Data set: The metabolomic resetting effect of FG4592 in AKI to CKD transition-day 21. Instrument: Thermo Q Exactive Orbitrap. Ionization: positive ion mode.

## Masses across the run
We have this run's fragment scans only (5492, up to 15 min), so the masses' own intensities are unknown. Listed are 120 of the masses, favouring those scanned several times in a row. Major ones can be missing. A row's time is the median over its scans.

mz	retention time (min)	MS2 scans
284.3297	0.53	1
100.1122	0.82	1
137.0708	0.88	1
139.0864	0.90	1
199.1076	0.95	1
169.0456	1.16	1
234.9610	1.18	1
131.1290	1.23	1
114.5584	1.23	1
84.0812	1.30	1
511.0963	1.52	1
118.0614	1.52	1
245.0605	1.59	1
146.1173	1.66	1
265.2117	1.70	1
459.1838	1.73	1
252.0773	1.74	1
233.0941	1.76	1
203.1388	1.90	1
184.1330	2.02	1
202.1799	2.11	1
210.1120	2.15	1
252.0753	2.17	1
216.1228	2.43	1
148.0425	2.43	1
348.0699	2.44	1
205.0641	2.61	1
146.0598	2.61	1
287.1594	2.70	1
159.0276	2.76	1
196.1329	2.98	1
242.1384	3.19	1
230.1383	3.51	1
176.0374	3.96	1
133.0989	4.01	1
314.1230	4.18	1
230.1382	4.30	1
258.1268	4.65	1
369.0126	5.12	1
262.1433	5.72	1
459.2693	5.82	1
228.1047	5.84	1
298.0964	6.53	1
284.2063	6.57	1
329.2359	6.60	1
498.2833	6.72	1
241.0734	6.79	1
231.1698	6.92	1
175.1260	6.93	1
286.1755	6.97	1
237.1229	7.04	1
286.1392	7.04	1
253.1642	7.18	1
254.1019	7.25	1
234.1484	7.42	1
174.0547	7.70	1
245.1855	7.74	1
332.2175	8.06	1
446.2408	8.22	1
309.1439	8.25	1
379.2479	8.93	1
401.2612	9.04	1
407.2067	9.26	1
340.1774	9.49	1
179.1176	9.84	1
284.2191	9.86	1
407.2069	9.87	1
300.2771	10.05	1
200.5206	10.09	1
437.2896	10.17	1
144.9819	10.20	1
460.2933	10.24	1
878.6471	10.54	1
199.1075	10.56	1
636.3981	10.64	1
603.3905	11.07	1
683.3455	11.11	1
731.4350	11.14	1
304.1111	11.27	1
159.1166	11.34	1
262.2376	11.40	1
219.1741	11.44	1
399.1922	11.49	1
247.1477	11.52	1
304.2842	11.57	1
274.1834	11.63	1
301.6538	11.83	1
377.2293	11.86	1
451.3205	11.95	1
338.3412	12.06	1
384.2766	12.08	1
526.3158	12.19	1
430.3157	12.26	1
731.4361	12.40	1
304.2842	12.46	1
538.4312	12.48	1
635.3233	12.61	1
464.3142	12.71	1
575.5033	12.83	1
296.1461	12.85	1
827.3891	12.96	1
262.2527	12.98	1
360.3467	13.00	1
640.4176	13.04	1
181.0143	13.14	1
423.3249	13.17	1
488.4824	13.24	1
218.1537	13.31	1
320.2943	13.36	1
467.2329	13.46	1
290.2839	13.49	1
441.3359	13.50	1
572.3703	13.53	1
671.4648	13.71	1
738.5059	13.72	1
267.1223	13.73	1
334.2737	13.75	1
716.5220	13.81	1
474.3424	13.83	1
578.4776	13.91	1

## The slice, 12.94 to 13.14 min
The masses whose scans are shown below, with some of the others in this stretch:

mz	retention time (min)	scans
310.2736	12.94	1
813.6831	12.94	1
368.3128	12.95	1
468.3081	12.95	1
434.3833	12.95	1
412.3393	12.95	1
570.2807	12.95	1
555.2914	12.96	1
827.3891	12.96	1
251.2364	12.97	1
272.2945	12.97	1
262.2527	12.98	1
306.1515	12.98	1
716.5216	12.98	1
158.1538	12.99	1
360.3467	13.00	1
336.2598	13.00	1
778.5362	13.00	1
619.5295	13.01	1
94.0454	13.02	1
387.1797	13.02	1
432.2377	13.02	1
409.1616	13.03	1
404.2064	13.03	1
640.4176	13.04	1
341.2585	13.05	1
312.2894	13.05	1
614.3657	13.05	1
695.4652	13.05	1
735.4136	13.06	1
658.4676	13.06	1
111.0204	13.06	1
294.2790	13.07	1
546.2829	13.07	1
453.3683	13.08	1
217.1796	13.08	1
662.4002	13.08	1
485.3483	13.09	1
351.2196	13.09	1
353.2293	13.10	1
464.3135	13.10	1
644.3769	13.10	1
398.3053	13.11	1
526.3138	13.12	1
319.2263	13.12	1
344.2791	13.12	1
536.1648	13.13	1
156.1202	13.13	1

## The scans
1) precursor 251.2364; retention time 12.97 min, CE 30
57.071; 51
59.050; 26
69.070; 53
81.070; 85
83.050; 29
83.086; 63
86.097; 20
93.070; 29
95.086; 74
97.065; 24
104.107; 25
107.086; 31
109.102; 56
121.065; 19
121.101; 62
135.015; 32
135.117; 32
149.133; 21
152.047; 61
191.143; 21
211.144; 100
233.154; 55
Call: Fragments with one fitting formula: 149.133 C11H17+, 135.117 C10H15+, 121.101 C9H13+, 109.102 C8H13+, 107.086 C8H11+, 97.065 C6H9O+, 95.086 C7H11+, 93.070 C7H9+, 83.086 C6H11+, 83.050 C5H7O+, 81.070 C6H9+, 69.070 C5H9+, 59.050 C3H7O+.

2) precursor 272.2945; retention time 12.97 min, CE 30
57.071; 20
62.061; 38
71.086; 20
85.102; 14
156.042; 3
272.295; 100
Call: C17H38NO+; most likely C17H37NO as [M+H]+. No structure assigned. Estimated probability 0.99.
Annotated peaks:
m/z 57.071 C4H9+
m/z 62.061 C2H8NO+
m/z 71.086 C5H11+
m/z 85.102 C6H13+
m/z 272.295 C17H38NO+ (precursor)
Chance of each structure for C17H37NO [M+H]+:
CCCCCCCCCCCCCC(C)NCCO (in silico): 12%
2-pentadecoxyethanamine, CCCCCCCCCCCCCCCOCCN: 10%
other: 78%

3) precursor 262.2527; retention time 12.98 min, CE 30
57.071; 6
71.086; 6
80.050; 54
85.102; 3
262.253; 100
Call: The ion is C18H32N+. Estimated probability 1.00. Class: Pyridines and derivatives.
Annotated peaks:
m/z 57.071 C4H9+
m/z 71.086 C5H11+
m/z 80.050 C5H6N+
m/z 85.102 C6H13+
m/z 262.253 C18H32N+ (precursor)

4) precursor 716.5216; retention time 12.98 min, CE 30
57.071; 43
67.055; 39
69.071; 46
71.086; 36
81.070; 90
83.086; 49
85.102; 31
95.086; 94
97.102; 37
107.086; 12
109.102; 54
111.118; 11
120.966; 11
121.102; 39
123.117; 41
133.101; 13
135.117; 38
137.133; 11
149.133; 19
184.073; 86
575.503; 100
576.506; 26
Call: The ion is C39H75NO8P+. Estimated probability 1.00. Class: Glycerophospholipids.
Annotated peaks:
m/z 57.071 C4H9+
m/z 67.055 C5H7+
m/z 69.071 C5H9+
m/z 71.086 C5H11+
m/z 81.070 C6H9+
m/z 83.086 C6H11+
m/z 85.102 C6H13+
m/z 95.086 C7H11+
m/z 97.102 C7H13+
m/z 107.086 C8H11+
m/z 109.102 C8H13+
m/z 111.118 C8H15+
m/z 121.102 C9H13+
m/z 123.117 C9H15+
m/z 133.101 C10H13+
m/z 135.117 C10H15+
m/z 137.133 C10H17+
m/z 149.133 C11H17+
m/z 184.073 C5H15NO4P+
m/z 575.503 C37H67O4+

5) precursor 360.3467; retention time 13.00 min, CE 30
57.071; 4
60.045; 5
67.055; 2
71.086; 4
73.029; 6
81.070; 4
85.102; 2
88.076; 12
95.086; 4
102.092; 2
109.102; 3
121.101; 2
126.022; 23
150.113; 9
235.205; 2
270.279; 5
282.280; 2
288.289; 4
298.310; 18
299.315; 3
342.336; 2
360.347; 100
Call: The ion is C21H46NO3+. Estimated probability 0.90.
Annotated peaks:
m/z 57.071 C4H9+
m/z 60.045 C2H6NO+
m/z 67.055 C5H7+
m/z 71.086 C5H11+
m/z 73.029 C3H5O2+
m/z 81.070 C6H9+
m/z 85.102 C6H13+
m/z 88.076 C4H10NO+
m/z 95.086 C7H11+
m/z 102.092 C5H12NO+
m/z 109.102 C8H13+
m/z 121.101 C9H13+
m/z 150.113 C6H16NO3+
m/z 270.279 C17H36NO+ (C4H10O2 lost)
m/z 282.280 C18H36NO+
m/z 298.310 C19H40NO+ (C2H6O2 lost)
m/z 360.347 C21H46NO3+ (precursor)
Chance of each structure for C21H45NO3 [M+H]+:
CCCCCCCCCCCCCCCN(CCO)CCOCCO (in silico): 14%
other: 86%

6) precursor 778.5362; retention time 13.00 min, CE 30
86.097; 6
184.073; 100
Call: Level 3: PC 36:6 | C44H76NO8P | [M+H]+.
Annotated peaks:
m/z 86.097 C5H12N+
m/z 184.073 C5H15NO4P+

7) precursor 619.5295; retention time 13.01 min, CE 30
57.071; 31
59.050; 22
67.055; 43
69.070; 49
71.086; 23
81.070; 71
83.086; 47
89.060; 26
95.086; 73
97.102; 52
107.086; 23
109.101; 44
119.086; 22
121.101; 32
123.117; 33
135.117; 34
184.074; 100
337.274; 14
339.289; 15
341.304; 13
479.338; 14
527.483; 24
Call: Fragments with one fitting formula: 135.117 C10H15+, 123.117 C9H15+, 121.101 C9H13+, 119.086 C9H11+, 109.101 C8H13+, 107.086 C8H11+, 97.102 C7H13+, 95.086 C7H11+, 89.060 C4H9O2+, 83.086 C6H11+, 81.070 C6H9+, 71.086 C5H11+, 69.070 C5H9+, 67.055 C5H7+. Commonly read as 89.060 (polyethylene glycol unit), though other structures fit.

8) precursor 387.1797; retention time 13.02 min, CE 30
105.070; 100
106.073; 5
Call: [M+H]+ of C22H26O6; best candidate, uncertain: Cc1ccc(C2OC3COC(c4ccc(C)cc4)OC3C(C(O)CO)O2)cc1. Estimated probability 0.51.
Annotated peaks:
m/z 105.070 C8H9+
Chance of each structure for C22H26O6 [M+H]+:
Cc1ccc(C2OC3COC(c4ccc(C)cc4)OC3C(C(O)CO)O2)cc1: 51%
Cc1ccc(C2OCC(C3OC(c4ccc(C)cc4)OC3C(O)CO)O2)cc1: 5%
Cc1ccc(C2OCC(C(O)C(O)C3COC(c4ccc(C)cc4)O3)O2)cc1: 4%
other: 40%

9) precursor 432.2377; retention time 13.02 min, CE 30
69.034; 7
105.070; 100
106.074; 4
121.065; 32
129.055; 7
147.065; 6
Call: Ion formula probably C24H34NO6+. Estimated probability 0.85.
Annotated peaks:
m/z 69.034 C4H5O+
m/z 105.070 C8H9+
m/z 121.065 C8H9O+
m/z 129.055 C6H9O3+
m/z 147.065 C6H11O4+

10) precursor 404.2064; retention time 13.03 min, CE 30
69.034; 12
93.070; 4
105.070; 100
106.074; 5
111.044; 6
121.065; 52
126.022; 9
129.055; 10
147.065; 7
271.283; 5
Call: Comes out with scan 8, and the two masses fit one molecule, C22H26O6, as [M+H]+ there and [M+NH4]+ here. So this ion is probably C22H30NO6+.
Annotated peaks:
m/z 69.034 C4H5O+
m/z 93.070 C7H9+
m/z 105.070 C8H9+
m/z 111.044 C6H7O2+
m/z 121.065 C8H9O+
m/z 129.055 C6H9O3+
m/z 147.065 C6H11O4+

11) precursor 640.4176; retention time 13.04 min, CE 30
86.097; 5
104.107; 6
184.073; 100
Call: C31H63NO10P+; most likely C31H62NO10P as [M+H]+. No structure assigned. Estimated probability 0.85. Class: Glycerophospholipids.
Annotated peaks:
m/z 86.097 C5H12N+
m/z 104.107 C5H14NO+
m/z 184.073 C5H15NO4P+
Chance of each structure:
CCCCCCCCCCCCCCCC(=O)OCC(COP(=O)(O)OCC[N+](C)(C)C)OC(=O)CCCC(OC)OC as [M+H]+: 19%
COC(=O)CCCCCCCCCCCCCCCOCC(COP(=O)([O-])OCC[N+](C)(C)C)OCCCCC(=O)OC as [M+H]+: 4%
other: 77%

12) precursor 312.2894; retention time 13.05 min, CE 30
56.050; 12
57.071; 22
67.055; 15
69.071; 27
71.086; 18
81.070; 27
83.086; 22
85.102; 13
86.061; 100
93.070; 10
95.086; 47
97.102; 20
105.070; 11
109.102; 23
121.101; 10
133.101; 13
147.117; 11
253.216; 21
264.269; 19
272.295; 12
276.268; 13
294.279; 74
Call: Tentatively the lipid SPB 19:2;O2 (C19H37NO2, [M+H]+). Estimated probability 0.88.
Annotated peaks:
m/z 56.050 C3H6N+
m/z 57.071 C4H9+
m/z 67.055 C5H7+
m/z 69.071 C5H9+
m/z 71.086 C5H11+
m/z 81.070 C6H9+
m/z 83.086 C6H11+
m/z 85.102 C6H13+
m/z 86.061 C4H8NO+
m/z 93.070 C7H9+
m/z 95.086 C7H11+
m/z 97.102 C7H13+
m/z 105.070 C8H9+
m/z 109.102 C8H13+
m/z 121.101 C9H13+
m/z 133.101 C10H13+
m/z 147.117 C11H15+
m/z 253.216 C16H29O2+ (C3H9N lost)
m/z 264.269 C18H34N+ (CH4O2 lost)
m/z 276.268 C19H34N+ (2 H2O lost)
m/z 294.279 C19H36NO+ (H2O lost)

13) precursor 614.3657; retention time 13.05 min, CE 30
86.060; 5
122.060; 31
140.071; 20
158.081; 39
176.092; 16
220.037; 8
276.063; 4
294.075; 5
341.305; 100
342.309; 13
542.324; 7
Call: Tentative formulas, best first: C28H57NO11P+, score 0.71; C33H53NNaO8+, score 0.21. Assuming C28H57NO11P+: assigned product ions: 542.324 C28H49NO7P+, 341.305 C21H41O3+, 294.075 C10H17NO7P+, 276.063 C10H15NO6P+, 220.037 C7H11NO5P+, 176.092 C7H14NO4+, 158.081 C7H12NO3+, 140.071 C7H10NO2+, 122.060 C7H8NO+, 86.060 C4H8NO+.

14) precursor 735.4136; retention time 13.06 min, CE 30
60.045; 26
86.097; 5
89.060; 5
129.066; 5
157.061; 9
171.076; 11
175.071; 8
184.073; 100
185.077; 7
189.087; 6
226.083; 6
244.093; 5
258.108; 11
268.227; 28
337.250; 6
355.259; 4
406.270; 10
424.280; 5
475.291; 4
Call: Formula C39H52F2N8O4 ([M+H]+), rings plus double bonds: 17. No structure assigned.
Annotated peaks:
m/z 60.045 C2H6NO+
m/z 86.097 C5H12N+
m/z 129.066 C5H9N2O2+
m/z 157.061 C6H9N2O3+
m/z 171.076 C7H11N2O3+
m/z 175.071 C6H11N2O4+
m/z 189.087 C7H13N2O4+
m/z 226.083 C9H12N3O4+
m/z 258.108 C8H14N6O4+•

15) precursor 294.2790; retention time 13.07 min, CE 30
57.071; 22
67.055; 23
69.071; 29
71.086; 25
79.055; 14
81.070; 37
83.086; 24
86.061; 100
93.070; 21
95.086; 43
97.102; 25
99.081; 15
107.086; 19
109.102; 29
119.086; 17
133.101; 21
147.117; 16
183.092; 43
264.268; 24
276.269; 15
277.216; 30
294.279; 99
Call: Appears at about the same time as scan 12, and together they fit one molecule, C19H37NO2, as [M+H]+ there and [M+H-H2O]+ here. That would make the ion C19H36NO+.
Annotated peaks:
m/z 57.071 C4H9+
m/z 67.055 C5H7+
m/z 69.071 C5H9+
m/z 71.086 C5H11+
m/z 79.055 C6H7+
m/z 81.070 C6H9+
m/z 83.086 C6H11+
m/z 86.061 C4H8NO+
m/z 93.070 C7H9+
m/z 95.086 C7H11+
m/z 97.102 C7H13+
m/z 99.081 C6H11O+
m/z 107.086 C8H11+
m/z 109.102 C8H13+
m/z 119.086 C9H11+
m/z 133.101 C10H13+
m/z 147.117 C11H15+
m/z 264.268 C18H34N+ (CH2O lost)
m/z 276.269 C19H34N+ (H2O lost)
m/z 294.279 C19H36NO+ (precursor)

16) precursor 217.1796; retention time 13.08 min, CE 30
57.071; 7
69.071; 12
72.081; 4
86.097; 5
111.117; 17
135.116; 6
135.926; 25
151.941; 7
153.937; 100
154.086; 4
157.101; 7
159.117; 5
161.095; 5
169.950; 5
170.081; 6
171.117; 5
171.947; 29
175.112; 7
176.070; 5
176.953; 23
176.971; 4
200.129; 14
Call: Ion formula probably C12H25O3+. This ion alone may not settle the call. Much of the strong signal is not assigned to this ion.

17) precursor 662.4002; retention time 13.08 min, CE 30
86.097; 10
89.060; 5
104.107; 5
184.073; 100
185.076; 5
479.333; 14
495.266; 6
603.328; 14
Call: Elutes with scan 11, and the two masses fit one molecule, C31H62NO10P, as [M+H]+ there and [M+Na]+ here. The ion is then C31H62NNaO10P+.
Annotated peaks:
m/z 86.097 C5H12N+
m/z 89.060 C4H9O2+
m/z 104.107 C5H14NO+
m/z 603.328 C28H53NaO10P+ (C3H9N lost)

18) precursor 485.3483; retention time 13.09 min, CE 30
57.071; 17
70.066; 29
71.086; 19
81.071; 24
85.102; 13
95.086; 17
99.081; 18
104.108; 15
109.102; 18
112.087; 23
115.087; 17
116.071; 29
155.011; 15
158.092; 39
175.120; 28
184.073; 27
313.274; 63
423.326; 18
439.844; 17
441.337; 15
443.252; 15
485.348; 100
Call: Tentative formulas, best first: C28H45N4O3+, score 0.61. The first would be C28H44N4O3 as [M+H]+. Assuming C28H45N4O3+: fragment formulas: 313.274 C19H37O3+, 175.120 C6H15N4O2+, 158.092 C6H12N3O2+, 116.071 C5H10NO2+, 115.087 C5H11N2O+, 112.087 C5H10N3+, 109.102 C8H13+, 104.108 C5H14NO+, 99.081 C6H11O+, 95.086 C7H11+, 85.102 C6H13+, 81.071 C6H9+, 71.086 C5H11+, 70.066 C4H8N+, 57.071 C4H9+.

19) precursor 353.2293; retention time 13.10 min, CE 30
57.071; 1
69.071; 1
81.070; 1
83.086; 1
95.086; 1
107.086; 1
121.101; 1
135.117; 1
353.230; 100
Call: C18H34NaO5+; most likely C18H34O5 as [M+Na]+. No structure assigned. This ion alone may not settle the call. Estimated probability 0.90.
Annotated peaks:
m/z 57.071 C4H9+
m/z 69.071 C5H9+
m/z 81.070 C6H9+
m/z 83.086 C6H11+
m/z 95.086 C7H11+
m/z 107.086 C8H11+
m/z 121.101 C9H13+
m/z 135.117 C10H15+
m/z 353.230 C18H34NaO5+ (precursor)

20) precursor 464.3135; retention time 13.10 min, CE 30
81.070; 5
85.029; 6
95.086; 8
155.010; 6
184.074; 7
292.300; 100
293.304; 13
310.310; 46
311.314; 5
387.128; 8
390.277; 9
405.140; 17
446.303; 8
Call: C23H47NO6P+; most likely C23H46NO6P as [M+H]+. No structure assigned. Estimated probability 0.96. Class: Glycerophospholipids.
Annotated peaks:
m/z 81.070 C6H9+
m/z 85.029 C4H5O2+
m/z 95.086 C7H11+
m/z 155.010 C3H8O5P+
m/z 184.074 C5H15NO4P+
m/z 292.300 C20H38N+
m/z 310.310 C20H40NO+
m/z 390.277 C20H41NO4P+ (C3H6O2 lost)
m/z 446.303 C23H45NO5P+ (H2O lost)
Chance of each structure for C23H46NO6P [M+H]+:
CCCCCC=CCC=CCCCCCCCCNCCOP(=O)(O)OCC(O)CO (in silico): 13%
other: 87%

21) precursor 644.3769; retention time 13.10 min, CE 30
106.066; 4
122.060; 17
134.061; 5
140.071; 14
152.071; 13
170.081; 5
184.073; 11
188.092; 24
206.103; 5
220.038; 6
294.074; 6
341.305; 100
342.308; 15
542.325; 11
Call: C29H59NO12P+; most likely C29H58NO12P as [M+H]+. No structure assigned. Estimated probability 0.93. Class: Glycerophospholipids.
Annotated peaks:
m/z 106.066 C7H8N+
m/z 122.060 C7H8NO+
m/z 134.061 C8H8NO+
m/z 140.071 C7H10NO2+
m/z 152.071 C8H10NO2+
m/z 170.081 C8H12NO3+
m/z 184.073 C5H15NO4P+
m/z 188.092 C8H14NO4+
m/z 206.103 C8H16NO5+
m/z 220.038 C7H11NO5P+
m/z 294.074 C10H17NO7P+
m/z 341.305 C21H41O3+
m/z 542.325 C28H49NO7P+
Chance of each structure for C29H58NO12P [M+H]+:
CCCCCCCCCCCCCCCCCC(=O)OCC(O)COP(=O)(O)OCCNCC1(O)OCC(O)C(O)C1O: 19%
CCCCCCCCCCCCCCCCCC(=O)OC(CO)COP(=O)(O)OCCNCC1(O)OCC(O)C(O)C1O: 15%
other: 66%

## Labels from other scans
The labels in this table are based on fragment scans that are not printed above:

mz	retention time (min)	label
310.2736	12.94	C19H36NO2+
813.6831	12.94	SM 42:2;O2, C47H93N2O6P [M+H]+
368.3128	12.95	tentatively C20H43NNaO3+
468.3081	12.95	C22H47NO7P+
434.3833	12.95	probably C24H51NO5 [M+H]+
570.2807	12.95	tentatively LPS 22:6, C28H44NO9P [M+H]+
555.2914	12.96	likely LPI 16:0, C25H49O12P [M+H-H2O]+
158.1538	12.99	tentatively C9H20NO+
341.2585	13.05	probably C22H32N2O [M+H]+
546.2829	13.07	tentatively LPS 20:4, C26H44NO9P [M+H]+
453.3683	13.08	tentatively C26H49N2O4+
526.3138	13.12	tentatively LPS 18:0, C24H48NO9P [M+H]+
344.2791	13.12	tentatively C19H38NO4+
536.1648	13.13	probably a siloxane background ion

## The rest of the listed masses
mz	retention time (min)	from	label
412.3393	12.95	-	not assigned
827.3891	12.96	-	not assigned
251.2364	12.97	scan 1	not assigned
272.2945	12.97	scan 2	probably C17H37NO [M+H]+
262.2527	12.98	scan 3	C18H32N+
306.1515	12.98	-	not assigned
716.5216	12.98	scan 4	C39H75NO8P+
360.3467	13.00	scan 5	C21H46NO3+
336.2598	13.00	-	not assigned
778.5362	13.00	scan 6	PC 36:6, C44H76NO8P [M+H]+
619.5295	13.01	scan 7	not assigned
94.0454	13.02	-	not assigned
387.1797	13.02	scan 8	tentatively Cc1ccc(C2OC3COC(c4ccc(C)cc4)OC3C(C(O)CO)O2)cc1, C22H26O6 [M+H]+
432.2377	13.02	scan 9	tentatively C24H34NO6+
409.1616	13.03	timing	probably [M+Na]+ of the molecule that gives 387.1797 (C22H26O6)
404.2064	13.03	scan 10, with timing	probably [M+NH4]+ of the molecule that gives 387.1797 (C22H26O6)
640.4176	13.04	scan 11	probably C31H62NO10P [M+H]+
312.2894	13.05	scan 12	tentatively SPB 19:2;O2, C19H37NO2 [M+H]+
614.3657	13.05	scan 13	not assigned
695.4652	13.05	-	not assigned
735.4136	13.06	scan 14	probably C39H52F2N8O4 [M+H]+
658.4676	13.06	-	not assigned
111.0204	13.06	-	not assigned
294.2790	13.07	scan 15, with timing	probably [M+H-H2O]+ of the molecule that gives 312.2894 (tentatively SPB 19:2;O2)
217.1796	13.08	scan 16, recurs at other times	tentatively C12H25O3+ (the spectrum may be mixed) (perhaps background, or a peak's tail)
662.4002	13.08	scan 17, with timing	probably [M+Na]+ of the molecule that gives 640.4176 (C31H62NO10P)
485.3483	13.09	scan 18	not assigned
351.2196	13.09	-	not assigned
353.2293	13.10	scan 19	probably C18H34O5 [M+Na]+
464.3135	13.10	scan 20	probably C23H46NO6P [M+H]+
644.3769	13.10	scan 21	probably C29H58NO12P [M+H]+
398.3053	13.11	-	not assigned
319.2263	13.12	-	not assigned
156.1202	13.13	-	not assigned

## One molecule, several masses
- At 13.02 min, 3 masses probably come from one molecule, tentatively Cc1ccc(C2OC3COC(c4ccc(C)cc4)OC3C(C(O)CO)O2)cc1 (C22H26O6): 387.1797 [M+H]+, 409.1616 [M+Na]+ and 404.2064 [M+NH4]+.
- At 13.04 min, 2 masses probably come from one molecule, C31H62NO10P: 640.4176 [M+H]+ and 662.4002 [M+Na]+.
- At 13.05 min, 2 masses probably come from one molecule, tentatively SPB 19:2;O2 (C19H37NO2): 312.2894 [M+H]+ and 294.2790 [M+H-H2O]+.